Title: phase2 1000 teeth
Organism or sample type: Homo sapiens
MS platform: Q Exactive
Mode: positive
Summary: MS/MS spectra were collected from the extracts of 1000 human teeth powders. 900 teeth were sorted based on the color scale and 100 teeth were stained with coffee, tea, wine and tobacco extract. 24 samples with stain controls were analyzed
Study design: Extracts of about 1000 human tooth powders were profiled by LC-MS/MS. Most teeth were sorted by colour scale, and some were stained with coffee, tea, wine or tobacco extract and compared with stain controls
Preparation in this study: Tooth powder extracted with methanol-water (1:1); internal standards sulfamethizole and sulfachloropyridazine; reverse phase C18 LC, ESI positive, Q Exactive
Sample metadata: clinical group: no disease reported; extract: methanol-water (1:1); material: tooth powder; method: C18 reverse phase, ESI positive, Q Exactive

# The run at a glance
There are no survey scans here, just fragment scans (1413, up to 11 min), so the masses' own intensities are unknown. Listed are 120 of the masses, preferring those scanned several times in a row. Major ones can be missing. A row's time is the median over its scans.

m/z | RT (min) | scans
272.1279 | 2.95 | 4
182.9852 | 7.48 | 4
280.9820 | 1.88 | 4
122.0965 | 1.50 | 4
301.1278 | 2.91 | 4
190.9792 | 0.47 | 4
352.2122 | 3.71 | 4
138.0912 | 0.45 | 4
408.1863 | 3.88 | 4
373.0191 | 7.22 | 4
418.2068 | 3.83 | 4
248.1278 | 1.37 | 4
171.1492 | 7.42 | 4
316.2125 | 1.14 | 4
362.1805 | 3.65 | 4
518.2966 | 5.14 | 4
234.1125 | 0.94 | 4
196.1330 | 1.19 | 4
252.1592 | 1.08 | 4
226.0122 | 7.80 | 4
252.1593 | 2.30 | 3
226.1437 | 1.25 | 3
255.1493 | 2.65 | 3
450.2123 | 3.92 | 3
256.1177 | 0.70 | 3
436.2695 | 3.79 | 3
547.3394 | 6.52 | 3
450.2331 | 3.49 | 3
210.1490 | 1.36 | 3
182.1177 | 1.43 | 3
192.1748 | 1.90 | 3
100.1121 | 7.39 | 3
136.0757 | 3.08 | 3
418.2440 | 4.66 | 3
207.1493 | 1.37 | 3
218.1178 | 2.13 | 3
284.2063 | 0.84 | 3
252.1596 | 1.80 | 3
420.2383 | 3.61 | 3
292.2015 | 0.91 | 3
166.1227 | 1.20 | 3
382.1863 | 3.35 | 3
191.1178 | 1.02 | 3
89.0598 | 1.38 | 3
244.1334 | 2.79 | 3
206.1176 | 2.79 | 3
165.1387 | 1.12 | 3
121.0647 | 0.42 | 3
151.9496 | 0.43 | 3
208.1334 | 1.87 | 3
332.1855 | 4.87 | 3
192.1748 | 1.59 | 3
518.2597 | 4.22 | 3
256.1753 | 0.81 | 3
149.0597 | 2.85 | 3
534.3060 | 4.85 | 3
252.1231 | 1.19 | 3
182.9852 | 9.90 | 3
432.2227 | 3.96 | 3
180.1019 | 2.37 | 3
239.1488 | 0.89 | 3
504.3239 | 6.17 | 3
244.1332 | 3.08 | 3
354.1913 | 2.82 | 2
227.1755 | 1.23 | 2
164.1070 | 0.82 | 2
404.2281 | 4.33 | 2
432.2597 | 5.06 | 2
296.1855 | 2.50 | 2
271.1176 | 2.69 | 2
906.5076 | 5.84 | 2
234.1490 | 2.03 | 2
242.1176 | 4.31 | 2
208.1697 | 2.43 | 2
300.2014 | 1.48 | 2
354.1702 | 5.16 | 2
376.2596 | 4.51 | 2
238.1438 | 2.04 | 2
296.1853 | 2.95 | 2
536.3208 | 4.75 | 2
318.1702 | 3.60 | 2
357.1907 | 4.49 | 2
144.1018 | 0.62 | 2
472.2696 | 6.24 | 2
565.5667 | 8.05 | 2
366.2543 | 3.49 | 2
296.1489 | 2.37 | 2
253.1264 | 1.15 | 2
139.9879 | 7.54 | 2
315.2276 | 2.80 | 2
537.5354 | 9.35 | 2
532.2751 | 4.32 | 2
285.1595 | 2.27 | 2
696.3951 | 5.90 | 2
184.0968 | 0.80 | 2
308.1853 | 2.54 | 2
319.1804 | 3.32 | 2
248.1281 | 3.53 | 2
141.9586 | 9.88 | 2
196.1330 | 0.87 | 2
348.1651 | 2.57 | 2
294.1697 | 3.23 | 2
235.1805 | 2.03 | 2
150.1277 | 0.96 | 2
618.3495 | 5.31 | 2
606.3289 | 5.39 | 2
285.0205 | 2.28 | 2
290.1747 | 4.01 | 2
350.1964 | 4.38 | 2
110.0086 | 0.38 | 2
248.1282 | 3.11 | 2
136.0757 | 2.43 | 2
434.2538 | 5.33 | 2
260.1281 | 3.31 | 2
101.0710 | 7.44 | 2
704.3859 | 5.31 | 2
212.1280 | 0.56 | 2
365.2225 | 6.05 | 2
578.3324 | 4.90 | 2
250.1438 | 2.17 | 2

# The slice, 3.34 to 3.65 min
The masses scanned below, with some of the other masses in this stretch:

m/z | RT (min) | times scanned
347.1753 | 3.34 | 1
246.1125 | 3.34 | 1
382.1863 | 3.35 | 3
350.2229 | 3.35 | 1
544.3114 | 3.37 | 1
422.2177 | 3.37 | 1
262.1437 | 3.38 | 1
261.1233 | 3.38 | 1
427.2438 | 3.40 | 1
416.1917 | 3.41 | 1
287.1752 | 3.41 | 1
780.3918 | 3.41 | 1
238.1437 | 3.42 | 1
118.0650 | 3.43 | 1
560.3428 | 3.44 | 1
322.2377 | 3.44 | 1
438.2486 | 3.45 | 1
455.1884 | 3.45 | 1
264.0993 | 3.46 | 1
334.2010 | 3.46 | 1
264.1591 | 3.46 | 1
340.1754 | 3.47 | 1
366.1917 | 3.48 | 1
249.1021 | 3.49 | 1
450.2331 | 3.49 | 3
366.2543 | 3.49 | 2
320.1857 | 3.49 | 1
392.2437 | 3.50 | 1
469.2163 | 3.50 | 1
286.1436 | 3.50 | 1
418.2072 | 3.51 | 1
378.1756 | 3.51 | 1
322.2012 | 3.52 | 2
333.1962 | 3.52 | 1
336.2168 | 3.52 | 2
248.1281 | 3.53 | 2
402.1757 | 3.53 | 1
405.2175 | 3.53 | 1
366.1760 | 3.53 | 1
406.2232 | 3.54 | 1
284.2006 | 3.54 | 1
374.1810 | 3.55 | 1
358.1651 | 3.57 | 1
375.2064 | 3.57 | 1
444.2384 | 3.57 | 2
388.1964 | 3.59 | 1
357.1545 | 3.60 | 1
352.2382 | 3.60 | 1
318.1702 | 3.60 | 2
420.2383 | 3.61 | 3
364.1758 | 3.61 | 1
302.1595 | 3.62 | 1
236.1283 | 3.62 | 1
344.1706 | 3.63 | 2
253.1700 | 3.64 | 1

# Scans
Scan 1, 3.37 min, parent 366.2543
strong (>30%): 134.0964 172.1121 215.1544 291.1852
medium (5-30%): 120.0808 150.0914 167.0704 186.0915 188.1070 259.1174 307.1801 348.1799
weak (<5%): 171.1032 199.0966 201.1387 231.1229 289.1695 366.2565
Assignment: Ion formula C23H32N3O+; adduct and structure open.
Fragment ions: 366.2565 precursor | 307.1801 C20H23N2O+ (C3H9N lost) | 291.1852 C20H23N2+ (C3H9NO lost) | 215.1544 C14H19N2+ | 188.1070 C12H14NO+ | 186.0915 C12H12NO+ | 172.1121 C12H14N+ | 150.0914 C9H12NO+ | 134.0964 C9H12N+ | 120.0808 C8H10N+

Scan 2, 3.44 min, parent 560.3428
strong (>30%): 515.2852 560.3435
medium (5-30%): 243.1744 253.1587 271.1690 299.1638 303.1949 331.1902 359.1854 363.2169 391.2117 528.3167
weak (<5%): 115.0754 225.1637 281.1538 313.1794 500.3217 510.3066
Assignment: Best ion formula, uncertain: C29H46N5O6+.
Structure candidates for C29H45N5O6 [M+H]+, most likely first: Cc1noc(C)c1NC(=O)Nc1ccc2c(c1)C(=O)N(C(C)CO)CC(C)C(CN(C)C)OCCCCC(C)O2, p=45% | other, p=55%
Fragment ions: 560.3435 precursor | 528.3167 C28H42N5O5+ (CH4O lost) | 515.2852 C27H39N4O6+ (C2H7N lost) | 510.3066 C28H40N5O4+ | 500.3217 C27H42N5O4+ (C2H4O2 lost) | 391.2117 C22H31O6+ | 363.2169 C21H31O5+ | 359.1854 C21H27O5+ | 331.1902 C20H27O4+ | 313.1794 C20H25O3+ | 303.1949 C19H27O3+ | 299.1638 C19H23O3+ | 281.1538 C19H21O2+ | 271.1690 C18H23O2+ | 253.1587 C18H21O+ | 243.1744 C17H23O+ | 225.1637 C17H21+ | 115.0754 C6H11O2+

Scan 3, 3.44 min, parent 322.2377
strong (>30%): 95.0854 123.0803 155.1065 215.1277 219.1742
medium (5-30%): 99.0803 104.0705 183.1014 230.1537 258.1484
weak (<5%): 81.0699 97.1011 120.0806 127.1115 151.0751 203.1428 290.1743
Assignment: Best ion formula, uncertain: C19H32NO3+.
Fragment ions: 219.1742 C15H23O+ | 183.1014 C10H15O3+ | 155.1065 C9H15O2+ | 123.0803 C8H11O+ | 104.0705 C4H10NO2+ | 99.0803 C6H11O+ | 95.0854 C7H11+ | 81.0699 C6H9+

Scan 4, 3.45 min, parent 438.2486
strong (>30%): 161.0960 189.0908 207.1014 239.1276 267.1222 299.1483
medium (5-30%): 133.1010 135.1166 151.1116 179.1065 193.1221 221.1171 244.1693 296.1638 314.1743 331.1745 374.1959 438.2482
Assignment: Best ion formula, uncertain: C23H36NO7+.
Fragment ions: 438.2482 precursor | 374.1959 C21H28NO5+ | 331.1745 C16H27O7+ | 299.1483 C15H23O6+ | 267.1222 C14H19O5+ | 244.1693 C16H22NO+ | 239.1276 C13H19O4+ | 221.1171 C13H17O3+ | 207.1014 C12H15O3+ | 193.1221 C12H17O2+ | 189.0908 C12H13O2+ | 179.1065 C11H15O2+ | 161.0960 C11H13O+ | 151.1116 C10H15O+ | 135.1166 C10H15+ | 133.1010 C10H13+

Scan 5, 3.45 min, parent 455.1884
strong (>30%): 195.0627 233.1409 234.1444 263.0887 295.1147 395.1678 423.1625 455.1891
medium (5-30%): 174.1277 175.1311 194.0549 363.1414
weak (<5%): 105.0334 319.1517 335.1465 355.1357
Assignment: Best ion formula, uncertain: C20H32NaO10+. Likely class: Carboxylic acids and derivatives. Another ion of the same compound would help confirm this.
Fragment ions: 455.1891 precursor | 423.1625 C19H28NaO9+ (CH4O lost) | 395.1678 C18H28NaO8+ (C2H4O2 lost) | 363.1414 C17H24NaO7+ (C3H8O3 lost) | 295.1147 C13H20NaO6+ | 263.0887 C12H16NaO5+ | 195.0627 C8H12NaO4+

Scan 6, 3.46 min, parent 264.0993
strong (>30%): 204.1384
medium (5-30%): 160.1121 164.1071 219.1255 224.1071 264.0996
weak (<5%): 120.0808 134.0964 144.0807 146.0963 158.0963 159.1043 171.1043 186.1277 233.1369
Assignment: Best ion formula, uncertain: C15H15NNaO2+. Another ion of the same compound would help confirm this. Much of the strong signal is not assigned to this ion.

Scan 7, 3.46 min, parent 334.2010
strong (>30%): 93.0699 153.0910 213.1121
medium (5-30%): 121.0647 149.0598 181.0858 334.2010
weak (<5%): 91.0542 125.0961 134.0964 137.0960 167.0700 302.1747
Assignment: Best ion formula, uncertain: C19H28NO4+.
Fragment ions: 334.2010 precursor | 213.1121 C11H17O4+ | 181.0858 C10H13O3+ | 153.0910 C9H13O2+ | 149.0598 C9H9O2+ | 121.0647 C8H9O+ | 93.0699 C7H9+ | 91.0542 C7H7+

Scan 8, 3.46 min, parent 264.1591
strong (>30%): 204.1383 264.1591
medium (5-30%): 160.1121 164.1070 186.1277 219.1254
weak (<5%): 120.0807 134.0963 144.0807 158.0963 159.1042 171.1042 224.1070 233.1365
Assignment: Ion formula C15H22NO3+; adduct and structure open.
Fragment ions: 264.1591 precursor | 204.1383 C13H18NO+ (C2H4O2 lost) | 186.1277 C13H16N+ (C2H6O3 lost) | 164.1070 C10H14NO+ | 160.1121 C11H14N+

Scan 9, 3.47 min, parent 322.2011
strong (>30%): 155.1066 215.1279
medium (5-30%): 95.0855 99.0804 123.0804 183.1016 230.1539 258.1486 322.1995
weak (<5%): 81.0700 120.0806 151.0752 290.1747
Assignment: Ion C18H28NO4+, likely [M+H]+ of C18H27NO4; structure open.
Fragment ions: 322.1995 precursor | 258.1486 C16H20NO2+ | 230.1539 C15H20NO+ (C3H8O3 lost) | 215.1279 C11H19O4+ | 183.1016 C10H15O3+ | 155.1066 C9H15O2+ | 123.0804 C8H11O+ | 99.0804 C6H11O+ | 95.0855 C7H11+

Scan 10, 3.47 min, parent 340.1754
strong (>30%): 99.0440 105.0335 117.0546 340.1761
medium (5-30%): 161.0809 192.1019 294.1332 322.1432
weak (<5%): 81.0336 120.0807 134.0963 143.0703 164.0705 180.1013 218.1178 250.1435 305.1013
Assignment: Ion formula C17H26NO6+; adduct and structure open.
Fragment ions: 340.1761 precursor | 294.1332 C15H20NO5+ (C2H6O lost) | 192.1019 C11H14NO2+ | 161.0809 C7H13O4+ | 117.0546 C5H9O3+ | 105.0335 C7H5O+ | 99.0440 C5H7O2+

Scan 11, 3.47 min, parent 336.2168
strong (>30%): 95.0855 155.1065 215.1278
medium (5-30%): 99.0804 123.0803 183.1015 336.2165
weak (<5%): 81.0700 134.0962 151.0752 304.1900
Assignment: Ion formula C19H30NO4+; adduct and structure open.
Fragment ions: 336.2165 precursor | 215.1278 C11H19O4+ | 183.1015 C10H15O3+ | 155.1065 C9H15O2+ | 123.0803 C8H11O+ | 99.0804 C6H11O+ | 95.0855 C7H11+

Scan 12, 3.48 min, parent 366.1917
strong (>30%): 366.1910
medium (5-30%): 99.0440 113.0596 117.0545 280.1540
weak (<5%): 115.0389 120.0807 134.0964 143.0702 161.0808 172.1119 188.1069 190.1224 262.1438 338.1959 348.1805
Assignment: Best ion formula, uncertain: C19H28NO6+.
Fragment ions: 366.1910 precursor | 348.1805 C19H26NO5+ (H2O lost) | 338.1959 C18H28NO5+ (CO lost) | 280.1540 C15H22NO4+ (C4H6O2 lost) | 190.1224 C12H16NO+ | 188.1069 C12H14NO+ | 172.1119 C12H14N+ | 161.0808 C7H13O4+ | 143.0702 C7H11O3+ | 134.0964 C9H12N+ | 120.0807 C8H10N+ | 117.0545 C5H9O3+ | 115.0389 C5H7O3+ | 113.0596 C6H9O2+ | 99.0440 C5H7O2+

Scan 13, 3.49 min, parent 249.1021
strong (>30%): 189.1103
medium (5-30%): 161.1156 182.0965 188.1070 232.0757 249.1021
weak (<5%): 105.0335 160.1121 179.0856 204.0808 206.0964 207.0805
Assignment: Ranked ion formulas (unconfirmed): C8H17N4O3S+, score 0.15. Neutral losses: NH3 to 232.0757.

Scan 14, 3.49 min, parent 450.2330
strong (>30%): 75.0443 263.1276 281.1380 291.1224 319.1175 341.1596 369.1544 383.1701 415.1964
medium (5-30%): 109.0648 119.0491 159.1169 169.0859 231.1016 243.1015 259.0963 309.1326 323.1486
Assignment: Ion formula C20H36NO10+; adduct and structure open. Likely class: Carboxylic acids and derivatives. A better scan would help confirm this.
Fragment ions: 415.1964 C20H31O9+ (H2O + NH3 lost) | 383.1701 C19H27O8+ | 369.1544 C18H25O8+ | 341.1596 C17H25O7+ | 323.1486 C17H23O6+ | 319.1175 C17H19O6+ | 243.1015 C15H15O3+ | 231.1016 C14H15O3+ | 169.0859 C9H13O3+ | 159.1169 C12H15+ | 119.0491 C8H7O+ | 109.0648 C7H9O+ | 75.0443 C3H7O2+

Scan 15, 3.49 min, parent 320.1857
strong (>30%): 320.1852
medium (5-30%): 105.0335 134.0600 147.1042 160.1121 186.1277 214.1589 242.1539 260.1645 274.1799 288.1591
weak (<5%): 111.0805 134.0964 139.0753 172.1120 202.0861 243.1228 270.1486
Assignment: Ion C18H26NO4+, likely [M+H]+ of C18H25NO4; structure open.
Fragment ions: 320.1852 precursor | 288.1591 C17H22NO3+ (CH4O lost) | 274.1799 C17H24NO2+ (CH2O2 lost) | 270.1486 C17H20NO2+ | 260.1645 C16H22NO2+ (C2H4O2 lost) | 242.1539 C16H20NO+ (C2H6O3 lost) | 214.1589 C15H20N+ | 202.0861 C12H12NO2+ | 186.1277 C13H16N+ | 172.1120 C12H14N+ | 160.1121 C11H14N+ | 147.1042 C10H13N+• | 139.0753 C8H11O2+ | 134.0964 C9H12N+ | 134.0600 C8H8NO+ | 111.0805 C7H11O+ | 105.0335 C7H5O+

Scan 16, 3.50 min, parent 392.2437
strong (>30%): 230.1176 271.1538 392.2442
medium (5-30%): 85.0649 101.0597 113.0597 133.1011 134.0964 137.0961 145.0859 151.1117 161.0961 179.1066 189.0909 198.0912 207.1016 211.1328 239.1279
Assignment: Best ion formula, uncertain: C22H34NO5+.
Fragment ions: 392.2442 precursor | 271.1538 C14H23O5+ | 239.1279 C13H19O4+ | 230.1176 C14H16NO2+ | 211.1328 C12H19O3+ | 207.1016 C12H15O3+ | 198.0912 C13H12NO+ | 189.0909 C12H13O2+ | 179.1066 C11H15O2+ | 161.0961 C11H13O+ | 151.1117 C10H15O+ | 145.0859 C7H13O3+ | 137.0961 C9H13O+ | 134.0964 C9H12N+ | 133.1011 C10H13+ | 113.0597 C6H9O2+ | 101.0597 C5H9O2+ | 85.0649 C5H9O+

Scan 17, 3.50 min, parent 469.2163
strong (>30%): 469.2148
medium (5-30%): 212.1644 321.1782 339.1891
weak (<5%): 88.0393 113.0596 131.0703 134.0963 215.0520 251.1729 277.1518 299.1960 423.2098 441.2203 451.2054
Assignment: Ion C20H34N2NaO9+, likely [M+Na]+ of C20H34N2O9; structure open. Likely class: Carboxylic acids and derivatives.
Fragment ions: 469.2148 precursor | 441.2203 C19H34N2NaO8+ (CO lost) | 423.2098 C19H32N2NaO7+ (CH2O2 lost) | 339.1891 C15H28N2NaO5+ | 321.1782 C15H26N2NaO4+ | 299.1960 C15H27N2O4+ | 277.1518 C13H22N2NaO3+ | 251.1729 C12H24N2NaO2+ | 212.1644 C12H22NO2+ | 134.0963 C9H12N+ | 88.0393 C3H6NO2+

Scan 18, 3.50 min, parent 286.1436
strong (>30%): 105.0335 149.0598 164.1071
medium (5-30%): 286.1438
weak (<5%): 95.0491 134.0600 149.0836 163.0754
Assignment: Ion C17H20NO3+, likely [M+H]+ of C17H19NO3; structure open.
Fragment ions: 286.1438 precursor | 164.1071 C10H14NO+ | 149.0598 C9H9O2+ | 105.0335 C7H5O+

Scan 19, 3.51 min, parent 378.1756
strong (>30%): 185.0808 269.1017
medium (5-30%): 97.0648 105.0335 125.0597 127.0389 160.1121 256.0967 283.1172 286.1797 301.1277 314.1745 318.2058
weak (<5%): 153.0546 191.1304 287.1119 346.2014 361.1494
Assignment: Best ion formula, uncertain: C16H28NO9+.
Fragment ions: 301.1277 C14H21O7+ (C2H7NO2 lost) | 283.1172 C14H19O6+ | 269.1017 C13H17O6+ | 185.0808 C9H13O4+ | 160.1121 C11H14N+ | 127.0389 C6H7O3+ | 125.0597 C7H9O2+ | 105.0335 C7H5O+ | 97.0648 C6H9O+

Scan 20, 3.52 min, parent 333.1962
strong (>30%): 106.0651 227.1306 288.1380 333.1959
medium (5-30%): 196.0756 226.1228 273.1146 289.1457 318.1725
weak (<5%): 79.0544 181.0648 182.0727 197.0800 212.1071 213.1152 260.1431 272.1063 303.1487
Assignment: Best ion formula, uncertain: C22H25N2O+.
Fragment ions: 333.1959 precursor | 303.1487 C20H19N2O+ (C2H6 lost) | 289.1457 C20H19NO+• | 288.1380 C20H18NO+ (C2H7N lost) | 273.1146 C19H15NO+• | 227.1306 C15H17NO+• | 226.1228 C15H16NO+ | 212.1071 C14H14NO+ | 196.0756 C13H10NO+ | 106.0651 C7H8N+ | 79.0544 C6H7+

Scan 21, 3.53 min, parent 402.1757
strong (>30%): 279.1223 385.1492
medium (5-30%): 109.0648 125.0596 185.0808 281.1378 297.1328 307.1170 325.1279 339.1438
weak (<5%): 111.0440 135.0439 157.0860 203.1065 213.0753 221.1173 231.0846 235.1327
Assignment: Ion C18H28NO9+, likely [M+NH4]+ of C18H24O9; structure open.
Fragment ions: 385.1492 C18H25O9+ (NH3 lost) | 339.1438 C17H23O7+ (CH5NO2 lost) | 325.1279 C16H21O7+ (C2H7NO2 lost) | 307.1170 C16H19O6+ | 297.1328 C15H21O6+ | 281.1378 C15H21O5+ | 279.1223 C15H19O5+ | 185.0808 C9H13O4+ | 157.0860 C8H13O3+ | 125.0596 C7H9O2+ | 109.0648 C7H9O+

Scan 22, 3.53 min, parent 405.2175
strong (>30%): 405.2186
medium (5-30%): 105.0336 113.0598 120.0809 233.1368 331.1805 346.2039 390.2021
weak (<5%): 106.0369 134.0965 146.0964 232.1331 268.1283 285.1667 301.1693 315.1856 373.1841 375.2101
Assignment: Small ions: 146.0964 C10H12N+, 134.0965 C9H12N+, 120.0809 C8H10N+, 113.0598 C6H9O2+.

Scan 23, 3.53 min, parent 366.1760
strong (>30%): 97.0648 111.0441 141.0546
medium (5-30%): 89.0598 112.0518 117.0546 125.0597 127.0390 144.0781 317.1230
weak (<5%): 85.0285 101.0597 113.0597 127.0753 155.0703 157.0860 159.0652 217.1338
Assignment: Best ion formula, uncertain: C15H28NO9+. Another ion of the same compound would help confirm this.
Fragment ions: 317.1230 C14H21O8+ | 157.0860 C8H13O3+ | 141.0546 C7H9O3+ | 127.0390 C6H7O3+ | 125.0597 C7H9O2+ | 117.0546 C5H9O3+ | 111.0441 C6H7O2+ | 101.0597 C5H9O2+ | 97.0648 C6H9O+ | 89.0598 C4H9O2+

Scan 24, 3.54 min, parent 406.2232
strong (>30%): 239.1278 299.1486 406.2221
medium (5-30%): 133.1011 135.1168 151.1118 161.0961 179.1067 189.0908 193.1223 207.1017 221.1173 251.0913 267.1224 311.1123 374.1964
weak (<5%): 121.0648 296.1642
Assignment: Ranked ion formulas (unconfirmed): C22H32NO6+, score 0.30. Small ions: 151.1118 C10H15O+, 135.1168 C10H15+, 133.1011 C10H13+.

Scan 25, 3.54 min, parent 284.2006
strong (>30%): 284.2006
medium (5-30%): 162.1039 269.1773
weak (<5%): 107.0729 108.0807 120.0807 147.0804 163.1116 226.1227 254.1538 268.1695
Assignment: Ion formula C19H26NO+; adduct and structure open. Likely class: Benzene and substituted derivatives.
Fragment ions: 284.2006 precursor | 269.1773 C18H23NO+• | 254.1538 C17H20NO+ (C2H6 lost) | 226.1227 C15H16NO+ (C4H10 lost) | 163.1116 C11H15O+ | 162.1039 C11H14O+• | 147.0804 C10H11O+ | 120.0807 C8H10N+ | 108.0807 C7H10N+

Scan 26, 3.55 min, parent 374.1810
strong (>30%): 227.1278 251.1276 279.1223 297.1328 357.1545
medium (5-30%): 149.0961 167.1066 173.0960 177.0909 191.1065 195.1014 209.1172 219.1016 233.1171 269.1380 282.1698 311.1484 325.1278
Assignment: Ion C17H28NO8+, likely [M+NH4]+ of C17H24O8; structure open.
Fragment ions: 357.1545 C17H25O8+ (NH3 lost) | 325.1278 C16H21O7+ | 311.1484 C16H23O6+ (CH5NO2 lost) | 297.1328 C15H21O6+ (C2H7NO2 lost) | 282.1698 C15H24NO4+ (C2H4O4 lost) | 279.1223 C15H19O5+ | 269.1380 C14H21O5+ | 251.1276 C14H19O4+ | 233.1171 C14H17O3+ | 227.1278 C12H19O4+ | 209.1172 C12H17O3+ | 195.1014 C11H15O3+ | 191.1065 C12H15O2+ | 177.0909 C11H13O2+ | 173.0960 C12H13O+ | 167.1066 C10H15O2+ | 149.0961 C10H13O+

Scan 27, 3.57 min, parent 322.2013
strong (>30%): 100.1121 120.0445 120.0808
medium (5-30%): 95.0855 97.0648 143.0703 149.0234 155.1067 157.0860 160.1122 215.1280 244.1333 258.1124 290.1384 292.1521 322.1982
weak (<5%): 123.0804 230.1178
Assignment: Ion C18H28NO4+, likely [M+H]+ of C18H27NO4; structure open.
Fragment ions: 322.1982 precursor | 244.1333 C15H18NO2+ | 215.1280 C11H19O4+ | 160.1122 C11H14N+ | 157.0860 C8H13O3+ | 155.1067 C9H15O2+ | 149.0234 C8H5O3+ | 143.0703 C7H11O3+ | 123.0804 C8H11O+ | 120.0808 C8H10N+ | 120.0445 C7H6NO+ | 100.1121 C6H14N+ | 97.0648 C6H9O+ | 95.0855 C7H11+

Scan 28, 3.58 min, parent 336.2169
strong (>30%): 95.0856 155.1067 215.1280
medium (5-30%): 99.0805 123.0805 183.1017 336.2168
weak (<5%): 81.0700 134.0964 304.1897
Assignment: Ion formula C19H30NO4+; adduct and structure open.
Fragment ions: 336.2168 precursor | 215.1280 C11H19O4+ | 183.1017 C10H15O3+ | 155.1067 C9H15O2+ | 123.0805 C8H11O+ | 99.0805 C6H11O+ | 95.0856 C7H11+ | 81.0700 C6H9+

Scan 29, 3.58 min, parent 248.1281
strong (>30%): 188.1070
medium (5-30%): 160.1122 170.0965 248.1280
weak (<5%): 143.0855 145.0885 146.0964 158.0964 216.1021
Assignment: Ion C14H18NO3+, likely [M+H]+ of C14H17NO3; structure open. Likely class: Carboxylic acids and derivatives.
Structure candidates for C14H17NO3 [M+H]+, most likely first: COC(=O)C1CCC(=O)N1c1c(C)cccc1C (in silico), p=13% | other, p=87%
Fragment ions: 248.1280 precursor | 188.1070 C12H14NO+ (C2H4O2 lost) | 170.0965 C12H12N+ (C2H6O3 lost) | 160.1122 C11H14N+ (C3H4O3 lost)

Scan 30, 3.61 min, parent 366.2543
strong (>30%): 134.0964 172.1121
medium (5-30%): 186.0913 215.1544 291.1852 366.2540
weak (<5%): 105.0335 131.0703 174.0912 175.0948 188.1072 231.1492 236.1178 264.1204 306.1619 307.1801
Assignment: Ion formula C23H32N3O+; adduct and structure open.
Fragment ions: 366.2540 precursor | 291.1852 C20H23N2+ (C3H9NO lost) | 215.1544 C14H19N2+ | 186.0913 C12H12NO+ | 172.1121 C12H14N+ | 134.0964 C9H12N+

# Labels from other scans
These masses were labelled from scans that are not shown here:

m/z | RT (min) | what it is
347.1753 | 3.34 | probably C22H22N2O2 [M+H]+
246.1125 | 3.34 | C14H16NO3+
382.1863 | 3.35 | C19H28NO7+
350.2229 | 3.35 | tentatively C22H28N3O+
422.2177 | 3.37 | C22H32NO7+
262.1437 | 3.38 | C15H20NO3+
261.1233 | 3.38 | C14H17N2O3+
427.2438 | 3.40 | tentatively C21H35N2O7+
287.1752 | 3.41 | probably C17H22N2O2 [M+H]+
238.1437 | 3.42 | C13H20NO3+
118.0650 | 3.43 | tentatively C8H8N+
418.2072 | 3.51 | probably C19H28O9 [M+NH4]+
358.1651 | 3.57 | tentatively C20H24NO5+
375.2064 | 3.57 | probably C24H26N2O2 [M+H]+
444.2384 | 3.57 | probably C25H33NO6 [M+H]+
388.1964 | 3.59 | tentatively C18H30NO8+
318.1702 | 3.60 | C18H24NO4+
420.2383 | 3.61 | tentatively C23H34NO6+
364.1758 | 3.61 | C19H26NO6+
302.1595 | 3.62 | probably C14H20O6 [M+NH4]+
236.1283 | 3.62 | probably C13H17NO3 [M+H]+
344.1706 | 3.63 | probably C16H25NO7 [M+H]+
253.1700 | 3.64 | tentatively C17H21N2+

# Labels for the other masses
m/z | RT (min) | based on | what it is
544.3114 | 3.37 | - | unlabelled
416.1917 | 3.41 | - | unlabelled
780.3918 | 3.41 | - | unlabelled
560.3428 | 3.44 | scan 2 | tentatively C29H46N5O6+
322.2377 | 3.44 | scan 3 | tentatively C19H32NO3+
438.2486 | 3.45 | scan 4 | tentatively C23H36NO7+
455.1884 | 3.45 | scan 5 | tentatively C20H32NaO10+
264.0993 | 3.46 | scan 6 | tentatively C15H15NNaO2+ (the spectrum may be mixed)
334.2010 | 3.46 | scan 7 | tentatively C19H28NO4+, in a PEG-type series, so probably a contaminant
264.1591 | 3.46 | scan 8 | C15H22NO3+
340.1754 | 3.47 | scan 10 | C17H26NO6+
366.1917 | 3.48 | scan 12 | tentatively C19H28NO6+
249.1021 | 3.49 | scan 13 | unlabelled
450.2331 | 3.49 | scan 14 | probably C20H36NO10+
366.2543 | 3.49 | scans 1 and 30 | C23H32N3O+
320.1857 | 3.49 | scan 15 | probably C18H25NO4 [M+H]+
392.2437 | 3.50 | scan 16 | tentatively C22H34NO5+
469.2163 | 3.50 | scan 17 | probably C20H34N2O9 [M+Na]+
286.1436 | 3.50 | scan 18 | probably C17H19NO3 [M+H]+
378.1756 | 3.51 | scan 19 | tentatively C16H28NO9+
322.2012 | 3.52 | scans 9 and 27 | probably C18H27NO4 [M+H]+
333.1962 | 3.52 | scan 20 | tentatively C22H25N2O+
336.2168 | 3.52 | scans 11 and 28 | C19H30NO4+
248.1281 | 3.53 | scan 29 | probably C14H17NO3 [M+H]+
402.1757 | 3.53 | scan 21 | probably C18H24O9 [M+NH4]+
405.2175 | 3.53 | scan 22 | unlabelled
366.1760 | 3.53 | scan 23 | tentatively C15H28NO9+
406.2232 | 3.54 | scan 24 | unlabelled
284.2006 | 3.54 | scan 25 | C19H26NO+
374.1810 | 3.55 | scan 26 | probably C17H24O8 [M+NH4]+
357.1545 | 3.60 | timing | probably [M+H]+ of the molecule that gives 374.1810 (C17H24O8)
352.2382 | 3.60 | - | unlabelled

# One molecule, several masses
- At 3.55 min, 2 masses probably come from one molecule, C17H24O8: 374.1810 [M+NH4]+ and 357.1545 [M+H]+.